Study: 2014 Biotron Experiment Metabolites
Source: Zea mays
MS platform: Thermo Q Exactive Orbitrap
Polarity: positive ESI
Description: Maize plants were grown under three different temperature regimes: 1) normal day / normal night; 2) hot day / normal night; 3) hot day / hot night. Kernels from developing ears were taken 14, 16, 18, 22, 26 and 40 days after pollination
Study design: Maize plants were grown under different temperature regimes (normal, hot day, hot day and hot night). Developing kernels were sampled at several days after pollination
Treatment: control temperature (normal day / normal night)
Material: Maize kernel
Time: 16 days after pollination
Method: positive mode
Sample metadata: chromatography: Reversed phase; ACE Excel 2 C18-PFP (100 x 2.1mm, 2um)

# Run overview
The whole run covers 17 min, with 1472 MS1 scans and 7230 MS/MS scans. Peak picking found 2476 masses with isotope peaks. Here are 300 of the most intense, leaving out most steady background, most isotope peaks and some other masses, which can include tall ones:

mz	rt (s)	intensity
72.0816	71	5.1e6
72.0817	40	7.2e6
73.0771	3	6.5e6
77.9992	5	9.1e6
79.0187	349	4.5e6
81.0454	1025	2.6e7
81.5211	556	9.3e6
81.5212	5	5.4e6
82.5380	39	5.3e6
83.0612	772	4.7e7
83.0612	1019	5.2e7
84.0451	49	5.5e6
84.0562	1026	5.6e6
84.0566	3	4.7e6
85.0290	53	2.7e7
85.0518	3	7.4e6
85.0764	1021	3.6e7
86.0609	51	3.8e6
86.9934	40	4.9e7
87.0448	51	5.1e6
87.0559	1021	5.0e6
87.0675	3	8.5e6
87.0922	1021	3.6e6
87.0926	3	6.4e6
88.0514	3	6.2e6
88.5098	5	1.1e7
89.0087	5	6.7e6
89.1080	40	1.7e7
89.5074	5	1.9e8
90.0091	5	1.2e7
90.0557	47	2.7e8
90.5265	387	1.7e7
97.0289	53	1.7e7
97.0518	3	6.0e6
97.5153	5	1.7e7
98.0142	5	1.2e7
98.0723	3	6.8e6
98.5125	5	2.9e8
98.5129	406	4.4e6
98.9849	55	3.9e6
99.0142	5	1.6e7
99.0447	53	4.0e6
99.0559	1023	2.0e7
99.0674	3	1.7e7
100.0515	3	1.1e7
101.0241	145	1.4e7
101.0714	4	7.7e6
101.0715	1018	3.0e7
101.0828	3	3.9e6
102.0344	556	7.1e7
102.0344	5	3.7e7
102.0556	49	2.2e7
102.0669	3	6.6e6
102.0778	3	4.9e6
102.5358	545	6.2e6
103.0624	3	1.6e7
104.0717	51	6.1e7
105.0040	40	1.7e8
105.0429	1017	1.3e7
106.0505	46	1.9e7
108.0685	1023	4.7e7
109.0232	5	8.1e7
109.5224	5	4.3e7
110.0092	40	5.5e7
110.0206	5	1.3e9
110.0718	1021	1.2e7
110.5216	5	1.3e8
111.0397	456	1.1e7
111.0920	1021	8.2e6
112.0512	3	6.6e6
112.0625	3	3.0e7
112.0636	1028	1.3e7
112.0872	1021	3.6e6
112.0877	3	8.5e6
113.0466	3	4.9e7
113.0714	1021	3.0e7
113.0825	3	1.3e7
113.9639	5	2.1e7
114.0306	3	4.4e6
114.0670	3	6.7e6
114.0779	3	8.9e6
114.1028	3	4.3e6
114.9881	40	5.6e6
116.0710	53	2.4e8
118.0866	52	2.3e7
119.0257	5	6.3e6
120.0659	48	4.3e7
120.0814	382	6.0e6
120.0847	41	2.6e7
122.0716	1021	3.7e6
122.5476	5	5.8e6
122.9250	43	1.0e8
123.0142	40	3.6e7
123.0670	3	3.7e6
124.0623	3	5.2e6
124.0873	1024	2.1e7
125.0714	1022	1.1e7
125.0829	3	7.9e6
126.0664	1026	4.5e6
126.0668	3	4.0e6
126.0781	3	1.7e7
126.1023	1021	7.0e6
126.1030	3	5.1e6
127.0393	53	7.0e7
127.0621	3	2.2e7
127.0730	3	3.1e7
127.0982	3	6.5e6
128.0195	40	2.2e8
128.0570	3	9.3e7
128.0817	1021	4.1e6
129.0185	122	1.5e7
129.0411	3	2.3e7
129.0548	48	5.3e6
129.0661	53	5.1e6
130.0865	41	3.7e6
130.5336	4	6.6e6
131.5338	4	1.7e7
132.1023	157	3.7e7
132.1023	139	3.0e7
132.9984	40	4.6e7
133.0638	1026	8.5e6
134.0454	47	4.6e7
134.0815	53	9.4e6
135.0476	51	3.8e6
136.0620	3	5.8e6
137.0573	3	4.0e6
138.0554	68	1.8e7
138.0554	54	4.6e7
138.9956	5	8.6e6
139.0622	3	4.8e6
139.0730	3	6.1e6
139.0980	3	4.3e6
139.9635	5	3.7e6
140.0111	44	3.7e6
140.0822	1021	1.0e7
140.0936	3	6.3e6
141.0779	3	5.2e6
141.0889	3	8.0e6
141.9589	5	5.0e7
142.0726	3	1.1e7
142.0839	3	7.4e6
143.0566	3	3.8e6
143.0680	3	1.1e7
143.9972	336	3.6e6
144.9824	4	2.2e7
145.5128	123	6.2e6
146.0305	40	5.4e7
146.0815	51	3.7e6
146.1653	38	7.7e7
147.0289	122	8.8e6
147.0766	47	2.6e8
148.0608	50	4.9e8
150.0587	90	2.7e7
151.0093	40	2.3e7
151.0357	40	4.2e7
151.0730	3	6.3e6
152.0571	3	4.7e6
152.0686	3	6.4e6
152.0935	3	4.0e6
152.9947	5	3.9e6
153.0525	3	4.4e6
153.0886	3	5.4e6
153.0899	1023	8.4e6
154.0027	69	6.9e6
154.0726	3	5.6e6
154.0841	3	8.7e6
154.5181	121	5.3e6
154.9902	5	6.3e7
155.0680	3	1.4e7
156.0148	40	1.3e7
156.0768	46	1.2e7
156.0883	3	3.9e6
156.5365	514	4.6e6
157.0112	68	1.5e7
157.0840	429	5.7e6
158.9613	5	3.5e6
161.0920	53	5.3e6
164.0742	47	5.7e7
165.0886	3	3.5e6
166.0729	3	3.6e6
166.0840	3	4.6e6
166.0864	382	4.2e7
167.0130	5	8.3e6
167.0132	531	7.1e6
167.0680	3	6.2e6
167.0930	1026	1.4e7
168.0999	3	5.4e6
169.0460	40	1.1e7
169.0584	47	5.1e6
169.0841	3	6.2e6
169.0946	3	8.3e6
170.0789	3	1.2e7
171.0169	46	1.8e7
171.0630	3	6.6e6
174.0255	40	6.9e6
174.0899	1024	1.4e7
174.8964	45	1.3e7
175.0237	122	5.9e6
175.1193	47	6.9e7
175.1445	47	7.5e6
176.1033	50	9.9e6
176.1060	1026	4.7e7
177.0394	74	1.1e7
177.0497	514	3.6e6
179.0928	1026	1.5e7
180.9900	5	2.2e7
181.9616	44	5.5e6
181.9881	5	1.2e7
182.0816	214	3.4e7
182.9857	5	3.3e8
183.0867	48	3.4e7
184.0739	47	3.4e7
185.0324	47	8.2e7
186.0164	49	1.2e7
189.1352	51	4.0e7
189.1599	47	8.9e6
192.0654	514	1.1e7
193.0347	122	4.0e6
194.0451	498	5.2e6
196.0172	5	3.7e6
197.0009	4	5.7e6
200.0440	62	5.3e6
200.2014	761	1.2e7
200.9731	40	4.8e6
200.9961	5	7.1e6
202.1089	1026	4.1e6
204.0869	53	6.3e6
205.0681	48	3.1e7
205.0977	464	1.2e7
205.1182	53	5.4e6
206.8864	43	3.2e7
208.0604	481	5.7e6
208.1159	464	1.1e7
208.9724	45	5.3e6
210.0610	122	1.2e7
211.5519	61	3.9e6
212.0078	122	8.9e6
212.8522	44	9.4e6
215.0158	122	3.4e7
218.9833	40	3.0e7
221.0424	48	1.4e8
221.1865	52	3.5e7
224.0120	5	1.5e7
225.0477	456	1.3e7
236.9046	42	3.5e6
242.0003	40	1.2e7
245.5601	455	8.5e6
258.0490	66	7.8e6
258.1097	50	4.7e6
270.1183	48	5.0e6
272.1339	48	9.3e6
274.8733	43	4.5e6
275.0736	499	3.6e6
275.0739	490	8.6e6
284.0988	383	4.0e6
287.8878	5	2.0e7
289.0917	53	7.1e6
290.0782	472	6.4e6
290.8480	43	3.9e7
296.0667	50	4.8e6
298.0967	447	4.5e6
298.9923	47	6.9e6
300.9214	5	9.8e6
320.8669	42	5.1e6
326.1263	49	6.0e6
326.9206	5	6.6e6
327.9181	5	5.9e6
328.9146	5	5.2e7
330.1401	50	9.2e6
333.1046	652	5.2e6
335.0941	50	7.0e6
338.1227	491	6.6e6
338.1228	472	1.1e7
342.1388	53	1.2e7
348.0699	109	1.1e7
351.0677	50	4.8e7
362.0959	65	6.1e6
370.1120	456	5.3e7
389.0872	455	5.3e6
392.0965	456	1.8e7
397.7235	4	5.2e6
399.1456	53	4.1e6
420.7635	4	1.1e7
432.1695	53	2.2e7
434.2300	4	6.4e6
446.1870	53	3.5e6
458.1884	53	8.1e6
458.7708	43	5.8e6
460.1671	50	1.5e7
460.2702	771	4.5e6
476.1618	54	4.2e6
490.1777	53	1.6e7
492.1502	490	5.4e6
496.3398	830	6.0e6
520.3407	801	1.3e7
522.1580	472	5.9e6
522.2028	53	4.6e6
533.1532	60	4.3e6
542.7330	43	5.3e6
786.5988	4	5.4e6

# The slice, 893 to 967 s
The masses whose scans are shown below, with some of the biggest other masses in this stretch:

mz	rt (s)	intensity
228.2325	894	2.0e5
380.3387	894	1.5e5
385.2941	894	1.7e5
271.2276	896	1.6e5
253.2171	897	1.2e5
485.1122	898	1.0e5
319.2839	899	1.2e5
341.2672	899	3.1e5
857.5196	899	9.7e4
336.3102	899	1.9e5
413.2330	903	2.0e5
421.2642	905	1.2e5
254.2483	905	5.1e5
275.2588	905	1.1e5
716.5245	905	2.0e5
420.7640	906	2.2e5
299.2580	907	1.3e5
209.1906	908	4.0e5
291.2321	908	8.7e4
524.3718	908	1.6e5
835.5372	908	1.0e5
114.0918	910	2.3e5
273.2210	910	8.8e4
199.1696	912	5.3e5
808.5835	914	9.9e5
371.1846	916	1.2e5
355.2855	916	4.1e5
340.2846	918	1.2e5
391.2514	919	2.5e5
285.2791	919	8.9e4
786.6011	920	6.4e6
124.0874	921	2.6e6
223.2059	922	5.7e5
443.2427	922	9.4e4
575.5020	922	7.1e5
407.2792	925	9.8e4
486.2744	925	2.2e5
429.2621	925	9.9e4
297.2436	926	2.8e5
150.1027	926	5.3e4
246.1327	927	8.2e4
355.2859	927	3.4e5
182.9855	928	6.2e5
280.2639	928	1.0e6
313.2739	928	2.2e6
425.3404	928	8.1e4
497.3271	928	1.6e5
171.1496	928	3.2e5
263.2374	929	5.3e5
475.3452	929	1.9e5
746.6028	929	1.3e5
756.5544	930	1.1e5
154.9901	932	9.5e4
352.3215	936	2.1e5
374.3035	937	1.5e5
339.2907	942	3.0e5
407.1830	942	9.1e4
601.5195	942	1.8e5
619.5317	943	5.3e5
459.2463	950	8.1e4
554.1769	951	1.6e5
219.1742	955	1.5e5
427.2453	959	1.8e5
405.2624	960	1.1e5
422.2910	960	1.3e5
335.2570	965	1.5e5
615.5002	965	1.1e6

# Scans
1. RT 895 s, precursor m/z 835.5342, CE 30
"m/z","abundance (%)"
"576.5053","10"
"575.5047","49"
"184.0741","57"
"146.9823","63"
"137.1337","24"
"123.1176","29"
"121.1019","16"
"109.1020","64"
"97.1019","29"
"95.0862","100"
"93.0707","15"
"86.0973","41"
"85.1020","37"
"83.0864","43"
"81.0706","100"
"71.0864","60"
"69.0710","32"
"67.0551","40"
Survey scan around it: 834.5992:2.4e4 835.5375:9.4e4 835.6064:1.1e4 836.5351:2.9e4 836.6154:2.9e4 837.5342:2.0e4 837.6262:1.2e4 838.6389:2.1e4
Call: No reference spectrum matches. No confident formula. Low-mass fragments fit 137.1337 C10H17+, 123.1176 C9H15+, 121.1019 C9H13+, 109.1020 C8H13+, 97.1019 C7H13+, 95.0862 C7H11+, 93.0707 C7H9+, 86.0973 C5H12N+, 85.1020 C6H13+, 83.0864 C6H11+, 81.0706 C6H9+, 71.0864 C5H11+, 69.0710 C5H9+, 67.0551 C5H7+.

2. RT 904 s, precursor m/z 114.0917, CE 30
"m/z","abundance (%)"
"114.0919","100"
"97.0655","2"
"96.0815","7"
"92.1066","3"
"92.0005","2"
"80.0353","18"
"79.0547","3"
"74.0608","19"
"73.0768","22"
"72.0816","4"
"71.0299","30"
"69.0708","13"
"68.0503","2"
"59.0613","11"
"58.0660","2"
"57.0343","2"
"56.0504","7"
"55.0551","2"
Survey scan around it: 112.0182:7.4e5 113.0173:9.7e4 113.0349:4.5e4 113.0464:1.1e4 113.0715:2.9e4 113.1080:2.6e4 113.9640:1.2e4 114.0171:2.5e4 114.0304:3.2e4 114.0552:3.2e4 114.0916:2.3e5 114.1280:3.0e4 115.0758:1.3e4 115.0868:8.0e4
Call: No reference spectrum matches. No confident formula. Low-mass fragments fit 97.0655 C6H9O+, 96.0815 C6H10N+, 74.0608 C3H8NO+, 73.0768 C3H9N2+, 72.0816 C4H10N+, 69.0708 C5H9+, 68.0503 C4H6N+, 59.0613 C2H7N2+, 58.0660 C3H8N+, 57.0343 C3H5O+, 56.0504 C3H6N+, 55.0551 C4H7+.

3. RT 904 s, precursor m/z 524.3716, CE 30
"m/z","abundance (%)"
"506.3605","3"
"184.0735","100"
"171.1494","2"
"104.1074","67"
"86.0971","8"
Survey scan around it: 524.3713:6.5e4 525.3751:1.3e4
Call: [M+H]+ of LPC 18:0, C26H54NO7P (rule-based lipid annotation). Branching and the place of the chain on the backbone are not determined.
Annotated peaks: 86.0971: C5H12N+; 104.1074: C5H14NO+; 184.0735: C5H15NO4P+

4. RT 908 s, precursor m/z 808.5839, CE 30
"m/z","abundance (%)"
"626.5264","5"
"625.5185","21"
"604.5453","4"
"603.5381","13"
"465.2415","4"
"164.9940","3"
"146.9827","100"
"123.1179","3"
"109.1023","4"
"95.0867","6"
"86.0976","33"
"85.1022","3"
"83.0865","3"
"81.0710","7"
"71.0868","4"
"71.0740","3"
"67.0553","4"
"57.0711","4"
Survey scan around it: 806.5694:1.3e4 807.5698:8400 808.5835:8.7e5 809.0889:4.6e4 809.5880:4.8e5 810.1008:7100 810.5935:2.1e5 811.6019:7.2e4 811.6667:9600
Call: [M+Na]+ of C44H84NO8P. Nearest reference: PC 36:2; the fit is partial. Compound class: phosphatidylcholine.
Annotated peaks: 81.0710: C6H9+; 83.0865: C6H11+; 86.0976: C5H12N+; 95.0867: C7H11+; 109.1023: C8H13+; 146.9827: C2H5NaO4P+; 626.5264: C35H74NNaO4P+ loss of C9H10O4

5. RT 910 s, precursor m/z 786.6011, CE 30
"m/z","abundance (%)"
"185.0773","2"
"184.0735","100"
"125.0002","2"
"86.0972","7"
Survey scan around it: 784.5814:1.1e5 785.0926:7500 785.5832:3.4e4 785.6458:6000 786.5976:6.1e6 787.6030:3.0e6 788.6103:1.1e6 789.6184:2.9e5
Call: PC 36:2, C44H84NO8P, [M+H]+; phosphatidylcholine by its class-specific fragments.
Annotated peaks: 86.0972: C5H12N+; 184.0735: C5H15NO4P+

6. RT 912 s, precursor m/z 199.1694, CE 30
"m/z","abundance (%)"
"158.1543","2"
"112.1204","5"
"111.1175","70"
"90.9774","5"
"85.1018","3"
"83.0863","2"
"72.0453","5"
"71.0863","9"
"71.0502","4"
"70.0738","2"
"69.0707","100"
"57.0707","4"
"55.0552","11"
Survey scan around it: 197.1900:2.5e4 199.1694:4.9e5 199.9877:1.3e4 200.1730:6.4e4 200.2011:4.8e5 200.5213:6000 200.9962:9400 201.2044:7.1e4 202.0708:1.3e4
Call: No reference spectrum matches. No confident formula. Low-mass fragments fit 111.1175 C8H15+, 71.0863 C5H11+, 69.0707 C5H9+, 55.0552 C4H7+.

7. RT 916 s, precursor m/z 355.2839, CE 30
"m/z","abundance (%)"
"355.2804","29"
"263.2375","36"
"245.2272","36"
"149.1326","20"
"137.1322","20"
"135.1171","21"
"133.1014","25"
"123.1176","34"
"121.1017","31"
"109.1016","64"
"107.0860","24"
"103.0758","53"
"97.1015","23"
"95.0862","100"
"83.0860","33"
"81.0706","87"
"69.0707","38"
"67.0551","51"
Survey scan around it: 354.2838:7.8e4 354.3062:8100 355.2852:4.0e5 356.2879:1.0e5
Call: [M+H]+ of C21H38O4. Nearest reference: MG 18:2; the fit is partial. Double-bond position and branching are not determined. Belongs to monoacylglycerol.
Annotated peaks: 81.0706: C6H9+; 83.0860: C6H11+; 95.0862: C7H11+; 97.1015: C7H13+; 107.0860: C8H11+; 109.1016: C8H13+; 121.1017: C9H13+; 123.1176: C9H15+; 133.1014: C10H13+; 135.1171: C10H15+; 149.1326: C11H17+; 245.2272: C18H29+; 263.2375: C18H31O+ loss of C3H8O3

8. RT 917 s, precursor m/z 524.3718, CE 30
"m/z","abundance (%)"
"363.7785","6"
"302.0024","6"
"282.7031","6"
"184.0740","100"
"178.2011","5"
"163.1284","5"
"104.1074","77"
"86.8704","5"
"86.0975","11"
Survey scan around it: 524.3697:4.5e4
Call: LPC 18:0, C26H54NO7P, [M+H]+; lysophosphatidylcholine by its class-specific fragments.
Annotated peaks: 86.0975: C5H12N+; 104.1074: C5H14NO+; 184.0740: C5H15NO4P+

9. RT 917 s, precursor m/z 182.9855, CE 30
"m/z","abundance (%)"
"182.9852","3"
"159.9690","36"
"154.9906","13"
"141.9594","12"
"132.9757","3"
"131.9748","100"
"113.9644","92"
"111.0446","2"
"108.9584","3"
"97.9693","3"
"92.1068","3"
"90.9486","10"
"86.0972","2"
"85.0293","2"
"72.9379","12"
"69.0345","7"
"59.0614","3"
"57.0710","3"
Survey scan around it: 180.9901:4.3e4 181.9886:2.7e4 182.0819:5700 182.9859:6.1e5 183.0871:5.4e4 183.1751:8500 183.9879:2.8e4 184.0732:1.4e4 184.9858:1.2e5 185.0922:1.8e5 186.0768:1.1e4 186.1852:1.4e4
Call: Likely inorganic or metal-containing ion. (p = 0.80)

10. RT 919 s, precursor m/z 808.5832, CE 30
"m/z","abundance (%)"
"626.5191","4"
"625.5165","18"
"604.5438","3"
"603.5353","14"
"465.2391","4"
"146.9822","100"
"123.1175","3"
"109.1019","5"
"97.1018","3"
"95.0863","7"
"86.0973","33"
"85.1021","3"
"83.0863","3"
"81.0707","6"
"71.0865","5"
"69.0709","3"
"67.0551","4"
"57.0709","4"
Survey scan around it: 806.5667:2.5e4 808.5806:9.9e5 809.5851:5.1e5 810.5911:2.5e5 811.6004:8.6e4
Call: C44H84NO8P, [M+Na]+: PC 36:2 or an isomer (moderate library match). Only the total of carbons and double bonds is known. Class: phosphatidylcholine.
Annotated peaks: 81.0707: C6H9+; 83.0863: C6H11+; 86.0973: C5H12N+; 95.0863: C7H11+; 97.1018: C7H13+; 109.1019: C8H13+; 146.9822: C2H5NaO4P+

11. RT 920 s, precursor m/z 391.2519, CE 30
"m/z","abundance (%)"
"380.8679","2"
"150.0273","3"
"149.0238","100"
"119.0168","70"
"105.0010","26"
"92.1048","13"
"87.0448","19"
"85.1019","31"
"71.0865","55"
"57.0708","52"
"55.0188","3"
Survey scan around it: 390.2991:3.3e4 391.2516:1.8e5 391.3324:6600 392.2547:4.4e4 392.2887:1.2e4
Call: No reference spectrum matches. No confident formula. Low-mass fragments fit 87.0448 C4H7O2+, 85.1019 C6H13+, 71.0865 C5H11+, 57.0708 C4H9+.

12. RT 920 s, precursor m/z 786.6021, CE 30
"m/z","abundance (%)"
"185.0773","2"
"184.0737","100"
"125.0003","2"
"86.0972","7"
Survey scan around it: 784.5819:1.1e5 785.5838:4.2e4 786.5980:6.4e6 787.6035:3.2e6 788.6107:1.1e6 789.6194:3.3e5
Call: Level 3: PC 36:2 | C44H84NO8P | [M+H]+. Sum composition; the individual chains are not resolved.
Annotated peaks: 86.0972: C5H12N+; 184.0737: C5H15NO4P+

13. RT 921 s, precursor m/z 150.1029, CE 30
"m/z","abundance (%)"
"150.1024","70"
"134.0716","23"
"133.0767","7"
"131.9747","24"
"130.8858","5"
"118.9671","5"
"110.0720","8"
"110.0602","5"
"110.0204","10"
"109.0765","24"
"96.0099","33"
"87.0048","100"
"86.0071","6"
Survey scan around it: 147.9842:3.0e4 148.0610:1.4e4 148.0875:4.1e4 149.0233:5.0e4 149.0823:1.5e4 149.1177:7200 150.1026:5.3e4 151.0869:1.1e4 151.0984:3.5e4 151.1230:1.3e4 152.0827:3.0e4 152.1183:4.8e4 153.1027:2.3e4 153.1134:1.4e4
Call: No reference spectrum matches. No confident formula. Low-mass fragments fit 134.0716 C7H8N3+, 133.0767 C8H9N2+, 109.0765 C6H9N2+.

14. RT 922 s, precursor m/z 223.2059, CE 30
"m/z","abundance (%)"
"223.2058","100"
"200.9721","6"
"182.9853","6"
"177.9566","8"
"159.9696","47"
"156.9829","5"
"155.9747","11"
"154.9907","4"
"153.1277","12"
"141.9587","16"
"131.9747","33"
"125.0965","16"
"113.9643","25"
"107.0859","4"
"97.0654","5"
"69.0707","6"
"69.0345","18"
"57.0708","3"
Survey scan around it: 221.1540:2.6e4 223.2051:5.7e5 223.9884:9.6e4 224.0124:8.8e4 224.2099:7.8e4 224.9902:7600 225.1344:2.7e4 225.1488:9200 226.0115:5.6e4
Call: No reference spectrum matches. No confident formula. Low-mass fragments fit 107.0859 C8H11+, 97.0654 C6H9O+, 69.0707 C5H9+, 69.0345 C4H5O+, 57.0708 C4H9+.

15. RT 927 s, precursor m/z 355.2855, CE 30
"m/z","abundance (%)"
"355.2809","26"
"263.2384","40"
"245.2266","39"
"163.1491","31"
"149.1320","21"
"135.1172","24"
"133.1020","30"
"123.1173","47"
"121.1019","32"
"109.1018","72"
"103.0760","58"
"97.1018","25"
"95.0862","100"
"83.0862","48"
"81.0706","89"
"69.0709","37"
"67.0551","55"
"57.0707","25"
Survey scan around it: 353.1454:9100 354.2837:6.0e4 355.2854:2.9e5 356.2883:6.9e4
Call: C21H38O4, [M+H]+: MG 18:2 or an isomer (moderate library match). Double-bond position and branching are not determined. Compound class: monoacylglycerol.
Annotated peaks: 81.0706: C6H9+; 83.0862: C6H11+; 95.0862: C7H11+; 97.1018: C7H13+; 109.1018: C8H13+; 121.1019: C9H13+; 123.1173: C9H15+; 133.1020: C10H13+; 135.1172: C10H15+; 163.1491: C12H19+ loss of C9H20O4; 245.2266: C18H29+; 263.2384: C18H31O+ loss of C3H8O3

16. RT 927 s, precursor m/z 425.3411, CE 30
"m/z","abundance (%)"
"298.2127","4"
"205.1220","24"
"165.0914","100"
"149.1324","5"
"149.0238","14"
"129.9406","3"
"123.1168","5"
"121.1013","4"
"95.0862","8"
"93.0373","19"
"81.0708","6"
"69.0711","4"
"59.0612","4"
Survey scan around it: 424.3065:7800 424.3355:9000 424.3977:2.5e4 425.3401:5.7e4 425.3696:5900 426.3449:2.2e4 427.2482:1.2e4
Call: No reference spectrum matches. No confident formula. Low-mass fragments fit 95.0862 C7H11+, 81.0708 C6H9+.

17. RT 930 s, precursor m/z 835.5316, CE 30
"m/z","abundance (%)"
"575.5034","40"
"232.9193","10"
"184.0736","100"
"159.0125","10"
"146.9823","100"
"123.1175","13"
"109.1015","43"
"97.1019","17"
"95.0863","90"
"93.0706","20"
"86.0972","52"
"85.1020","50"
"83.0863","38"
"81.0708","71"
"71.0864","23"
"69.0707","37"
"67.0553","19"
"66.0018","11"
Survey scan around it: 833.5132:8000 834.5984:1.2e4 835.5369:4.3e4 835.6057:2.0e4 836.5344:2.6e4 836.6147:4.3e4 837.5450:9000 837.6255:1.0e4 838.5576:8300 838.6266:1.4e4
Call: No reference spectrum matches. No confident formula. Low-mass fragments fit 123.1175 C9H15+, 109.1015 C8H13+, 97.1019 C7H13+, 95.0863 C7H11+, 93.0706 C7H9+, 86.0972 C5H12N+, 85.1020 C6H13+, 83.0863 C6H11+, 81.0708 C6H9+, 71.0864 C5H11+, 69.0707 C5H9+, 67.0553 C5H7+.

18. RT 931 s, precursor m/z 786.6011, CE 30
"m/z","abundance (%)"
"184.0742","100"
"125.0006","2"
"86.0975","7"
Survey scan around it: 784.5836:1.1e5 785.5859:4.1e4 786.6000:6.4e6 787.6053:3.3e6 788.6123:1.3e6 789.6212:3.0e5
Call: [M+H]+ of PC 36:2, C44H84NO8P (rule-based lipid annotation). Sum composition; the individual chains are not resolved.
Annotated peaks: 86.0975: C5H12N+; 184.0742: C5H15NO4P+

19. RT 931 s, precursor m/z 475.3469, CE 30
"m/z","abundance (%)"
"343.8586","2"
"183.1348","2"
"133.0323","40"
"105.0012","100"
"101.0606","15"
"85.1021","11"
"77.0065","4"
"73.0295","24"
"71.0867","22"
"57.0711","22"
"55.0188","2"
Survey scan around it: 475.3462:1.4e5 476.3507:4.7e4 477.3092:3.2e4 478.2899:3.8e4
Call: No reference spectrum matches. No confident formula. Low-mass fragments fit 101.0606 C5H9O2+, 85.1021 C6H13+, 73.0295 C3H5O2+, 71.0867 C5H11+, 57.0711 C4H9+.

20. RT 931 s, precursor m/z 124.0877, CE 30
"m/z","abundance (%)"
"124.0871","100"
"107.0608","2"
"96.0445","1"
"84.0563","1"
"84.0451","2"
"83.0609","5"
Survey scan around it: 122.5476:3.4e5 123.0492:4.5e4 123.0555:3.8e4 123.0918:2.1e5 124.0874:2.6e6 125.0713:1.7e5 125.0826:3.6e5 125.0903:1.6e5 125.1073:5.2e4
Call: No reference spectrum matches. No confident formula. Low-mass fragments fit 107.0608 C6H7N2+, 83.0609 C4H7N2+.

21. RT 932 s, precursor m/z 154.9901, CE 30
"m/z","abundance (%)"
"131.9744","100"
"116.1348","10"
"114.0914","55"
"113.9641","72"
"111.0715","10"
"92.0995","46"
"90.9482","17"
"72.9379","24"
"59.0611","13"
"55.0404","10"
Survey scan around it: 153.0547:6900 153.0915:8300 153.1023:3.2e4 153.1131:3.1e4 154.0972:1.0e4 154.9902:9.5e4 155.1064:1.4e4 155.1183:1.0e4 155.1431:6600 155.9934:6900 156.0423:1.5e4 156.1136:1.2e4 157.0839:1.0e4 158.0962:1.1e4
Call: Probably not a sample metabolite as such: iron adduct ion, FeC4H7N2O+. (p = 0.92)

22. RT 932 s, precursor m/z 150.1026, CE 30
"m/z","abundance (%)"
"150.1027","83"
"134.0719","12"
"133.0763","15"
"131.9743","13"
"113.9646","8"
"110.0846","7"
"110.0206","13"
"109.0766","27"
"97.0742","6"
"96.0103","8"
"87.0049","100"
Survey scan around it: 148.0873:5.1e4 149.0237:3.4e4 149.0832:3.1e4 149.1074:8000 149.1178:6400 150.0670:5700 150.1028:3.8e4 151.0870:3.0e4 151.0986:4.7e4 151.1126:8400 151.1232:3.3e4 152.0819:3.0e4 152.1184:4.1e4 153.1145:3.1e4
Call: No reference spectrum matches. No confident formula. Low-mass fragments fit 133.0763 C8H9N2+, 109.0766 C6H9N2+.

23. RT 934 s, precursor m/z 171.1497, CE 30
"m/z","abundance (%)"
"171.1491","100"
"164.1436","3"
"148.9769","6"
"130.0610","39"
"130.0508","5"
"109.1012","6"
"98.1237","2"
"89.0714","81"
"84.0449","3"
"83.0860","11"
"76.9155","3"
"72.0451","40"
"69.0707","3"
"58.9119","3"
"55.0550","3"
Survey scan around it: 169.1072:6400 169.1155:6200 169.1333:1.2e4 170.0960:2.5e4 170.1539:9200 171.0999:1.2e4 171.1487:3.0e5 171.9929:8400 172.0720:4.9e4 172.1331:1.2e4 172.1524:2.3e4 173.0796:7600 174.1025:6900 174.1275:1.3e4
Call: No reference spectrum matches. No confident formula. Low-mass fragments fit 109.1012 C8H13+, 89.0714 C3H9N2O+, 83.0860 C6H11+, 72.0451 C3H6NO+.

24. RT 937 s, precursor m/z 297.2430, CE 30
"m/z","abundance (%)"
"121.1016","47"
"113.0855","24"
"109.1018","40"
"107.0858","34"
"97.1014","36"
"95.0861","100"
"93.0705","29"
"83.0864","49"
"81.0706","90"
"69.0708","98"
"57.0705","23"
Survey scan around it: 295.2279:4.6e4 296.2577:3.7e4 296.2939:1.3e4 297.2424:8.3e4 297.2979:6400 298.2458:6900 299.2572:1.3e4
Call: [M+H]+ of C18H32O3. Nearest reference: FA 18:2;O; the fit is partial. Compound class: fatty acid.
Annotated peaks: 57.0705: C4H9+; 69.0708: C5H9+; 81.0706: C6H9+; 83.0864: C6H11+; 93.0705: C7H9+; 95.0861: C7H11+; 97.1014: C7H13+; 107.0858: C8H11+ loss of C10H22O3; 109.1018: C8H13+ loss of C10H20O3; 121.1016: C9H13+ loss of C9H20O3

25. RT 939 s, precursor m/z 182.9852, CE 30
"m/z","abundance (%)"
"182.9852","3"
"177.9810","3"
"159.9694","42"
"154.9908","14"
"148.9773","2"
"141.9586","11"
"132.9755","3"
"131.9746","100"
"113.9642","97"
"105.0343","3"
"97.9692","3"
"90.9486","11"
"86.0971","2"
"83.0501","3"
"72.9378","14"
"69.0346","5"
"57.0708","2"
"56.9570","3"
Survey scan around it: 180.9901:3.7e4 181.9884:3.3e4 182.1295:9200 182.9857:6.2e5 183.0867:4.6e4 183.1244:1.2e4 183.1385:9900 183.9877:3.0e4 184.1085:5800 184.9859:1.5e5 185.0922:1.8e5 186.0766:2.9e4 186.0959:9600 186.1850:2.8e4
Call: Likely inorganic or metal-containing ion. (p = 0.80)

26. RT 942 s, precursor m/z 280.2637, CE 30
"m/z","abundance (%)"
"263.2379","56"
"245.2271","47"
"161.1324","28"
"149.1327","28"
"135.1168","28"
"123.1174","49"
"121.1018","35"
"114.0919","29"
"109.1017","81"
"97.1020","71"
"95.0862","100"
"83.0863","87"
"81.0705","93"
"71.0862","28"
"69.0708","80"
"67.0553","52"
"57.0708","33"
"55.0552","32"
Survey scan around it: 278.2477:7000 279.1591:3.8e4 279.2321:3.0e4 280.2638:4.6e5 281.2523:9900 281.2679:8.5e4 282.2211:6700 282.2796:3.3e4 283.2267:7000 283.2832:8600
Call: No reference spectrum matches. No confident formula. Low-mass fragments fit 149.1327 C11H17+, 135.1168 C10H15+, 123.1174 C9H15+, 121.1018 C9H13+, 109.1017 C8H13+, 97.1020 C7H13+, 95.0862 C7H11+, 83.0863 C6H11+, 81.0705 C6H9+, 71.0862 C5H11+, 69.0708 C5H9+, 67.0553 C5H7+, 57.0708 C4H9+, 55.0552 C4H7+.

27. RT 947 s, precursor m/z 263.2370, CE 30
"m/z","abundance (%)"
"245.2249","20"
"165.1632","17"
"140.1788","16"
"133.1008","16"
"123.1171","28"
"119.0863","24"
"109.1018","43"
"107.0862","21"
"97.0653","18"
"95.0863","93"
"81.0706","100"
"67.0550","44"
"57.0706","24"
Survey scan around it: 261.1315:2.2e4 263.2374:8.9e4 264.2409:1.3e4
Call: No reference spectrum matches. No confident formula. Low-mass fragments fit 123.1171 C9H15+, 119.0863 C9H11+, 109.1018 C8H13+, 107.0862 C8H11+, 95.0863 C7H11+, 81.0706 C6H9+, 67.0550 C5H7+, 57.0706 C4H9+.

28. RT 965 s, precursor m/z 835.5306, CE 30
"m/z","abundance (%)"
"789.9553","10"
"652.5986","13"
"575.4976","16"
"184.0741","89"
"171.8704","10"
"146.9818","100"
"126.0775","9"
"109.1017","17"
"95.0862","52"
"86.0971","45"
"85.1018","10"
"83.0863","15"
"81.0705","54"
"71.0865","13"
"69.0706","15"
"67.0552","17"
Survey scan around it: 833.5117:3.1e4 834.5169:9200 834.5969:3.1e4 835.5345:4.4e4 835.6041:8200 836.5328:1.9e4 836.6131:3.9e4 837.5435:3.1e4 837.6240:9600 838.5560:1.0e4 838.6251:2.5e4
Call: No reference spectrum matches. No confident formula. Low-mass fragments fit 109.1017 C8H13+, 95.0862 C7H11+, 86.0971 C5H12N+, 85.1018 C6H13+, 83.0863 C6H11+, 81.0705 C6H9+, 71.0865 C5H11+, 69.0706 C5H9+, 67.0552 C5H7+.

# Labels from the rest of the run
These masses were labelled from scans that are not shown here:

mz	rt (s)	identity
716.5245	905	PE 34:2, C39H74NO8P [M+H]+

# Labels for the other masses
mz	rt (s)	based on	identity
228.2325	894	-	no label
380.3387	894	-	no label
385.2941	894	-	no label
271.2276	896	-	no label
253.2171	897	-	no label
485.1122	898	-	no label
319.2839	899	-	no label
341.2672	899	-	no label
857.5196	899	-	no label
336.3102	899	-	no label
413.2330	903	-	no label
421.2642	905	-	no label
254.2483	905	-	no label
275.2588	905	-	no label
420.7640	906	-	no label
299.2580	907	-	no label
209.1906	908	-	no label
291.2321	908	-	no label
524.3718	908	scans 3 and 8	LPC 18:0, C26H54NO7P [M+H]+
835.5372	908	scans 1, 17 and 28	no label
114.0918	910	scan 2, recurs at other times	no label (perhaps background, or a peak's tail)
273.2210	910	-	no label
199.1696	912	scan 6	no label
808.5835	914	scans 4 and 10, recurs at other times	tentatively PC 36:2 or an isomer, C44H84NO8P [M+Na]+ (perhaps background, or a peak's tail)
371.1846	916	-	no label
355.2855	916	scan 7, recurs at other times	tentatively MG 18:2 or an isomer, C21H38O4 [M+H]+ (perhaps background, or a peak's tail)
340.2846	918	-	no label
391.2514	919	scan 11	no label
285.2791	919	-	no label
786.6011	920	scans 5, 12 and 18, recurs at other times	PC 36:2, C44H84NO8P [M+H]+ (perhaps background, or a peak's tail)
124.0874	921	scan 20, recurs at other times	no label (perhaps background, or a peak's tail)
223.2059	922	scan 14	no label
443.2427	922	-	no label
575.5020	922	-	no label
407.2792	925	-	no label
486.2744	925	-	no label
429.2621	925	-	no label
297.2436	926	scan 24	tentatively FA 18:2;O or an isomer, C18H32O3 [M+H]+
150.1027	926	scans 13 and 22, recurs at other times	no label (perhaps background, or a peak's tail)
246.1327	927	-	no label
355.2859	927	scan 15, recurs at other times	tentatively MG 18:2 or an isomer, C21H38O4 [M+H]+ (perhaps background, or a peak's tail)
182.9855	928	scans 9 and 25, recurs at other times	probably an inorganic or metal-containing ion (perhaps background, or a peak's tail)
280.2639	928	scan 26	no label
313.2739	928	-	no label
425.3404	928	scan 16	no label
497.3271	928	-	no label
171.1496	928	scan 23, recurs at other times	no label (perhaps background, or a peak's tail)
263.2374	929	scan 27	no label
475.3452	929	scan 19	no label
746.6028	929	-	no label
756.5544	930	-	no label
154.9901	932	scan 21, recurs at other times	probably an iron adduct ion (perhaps background, or a peak's tail)
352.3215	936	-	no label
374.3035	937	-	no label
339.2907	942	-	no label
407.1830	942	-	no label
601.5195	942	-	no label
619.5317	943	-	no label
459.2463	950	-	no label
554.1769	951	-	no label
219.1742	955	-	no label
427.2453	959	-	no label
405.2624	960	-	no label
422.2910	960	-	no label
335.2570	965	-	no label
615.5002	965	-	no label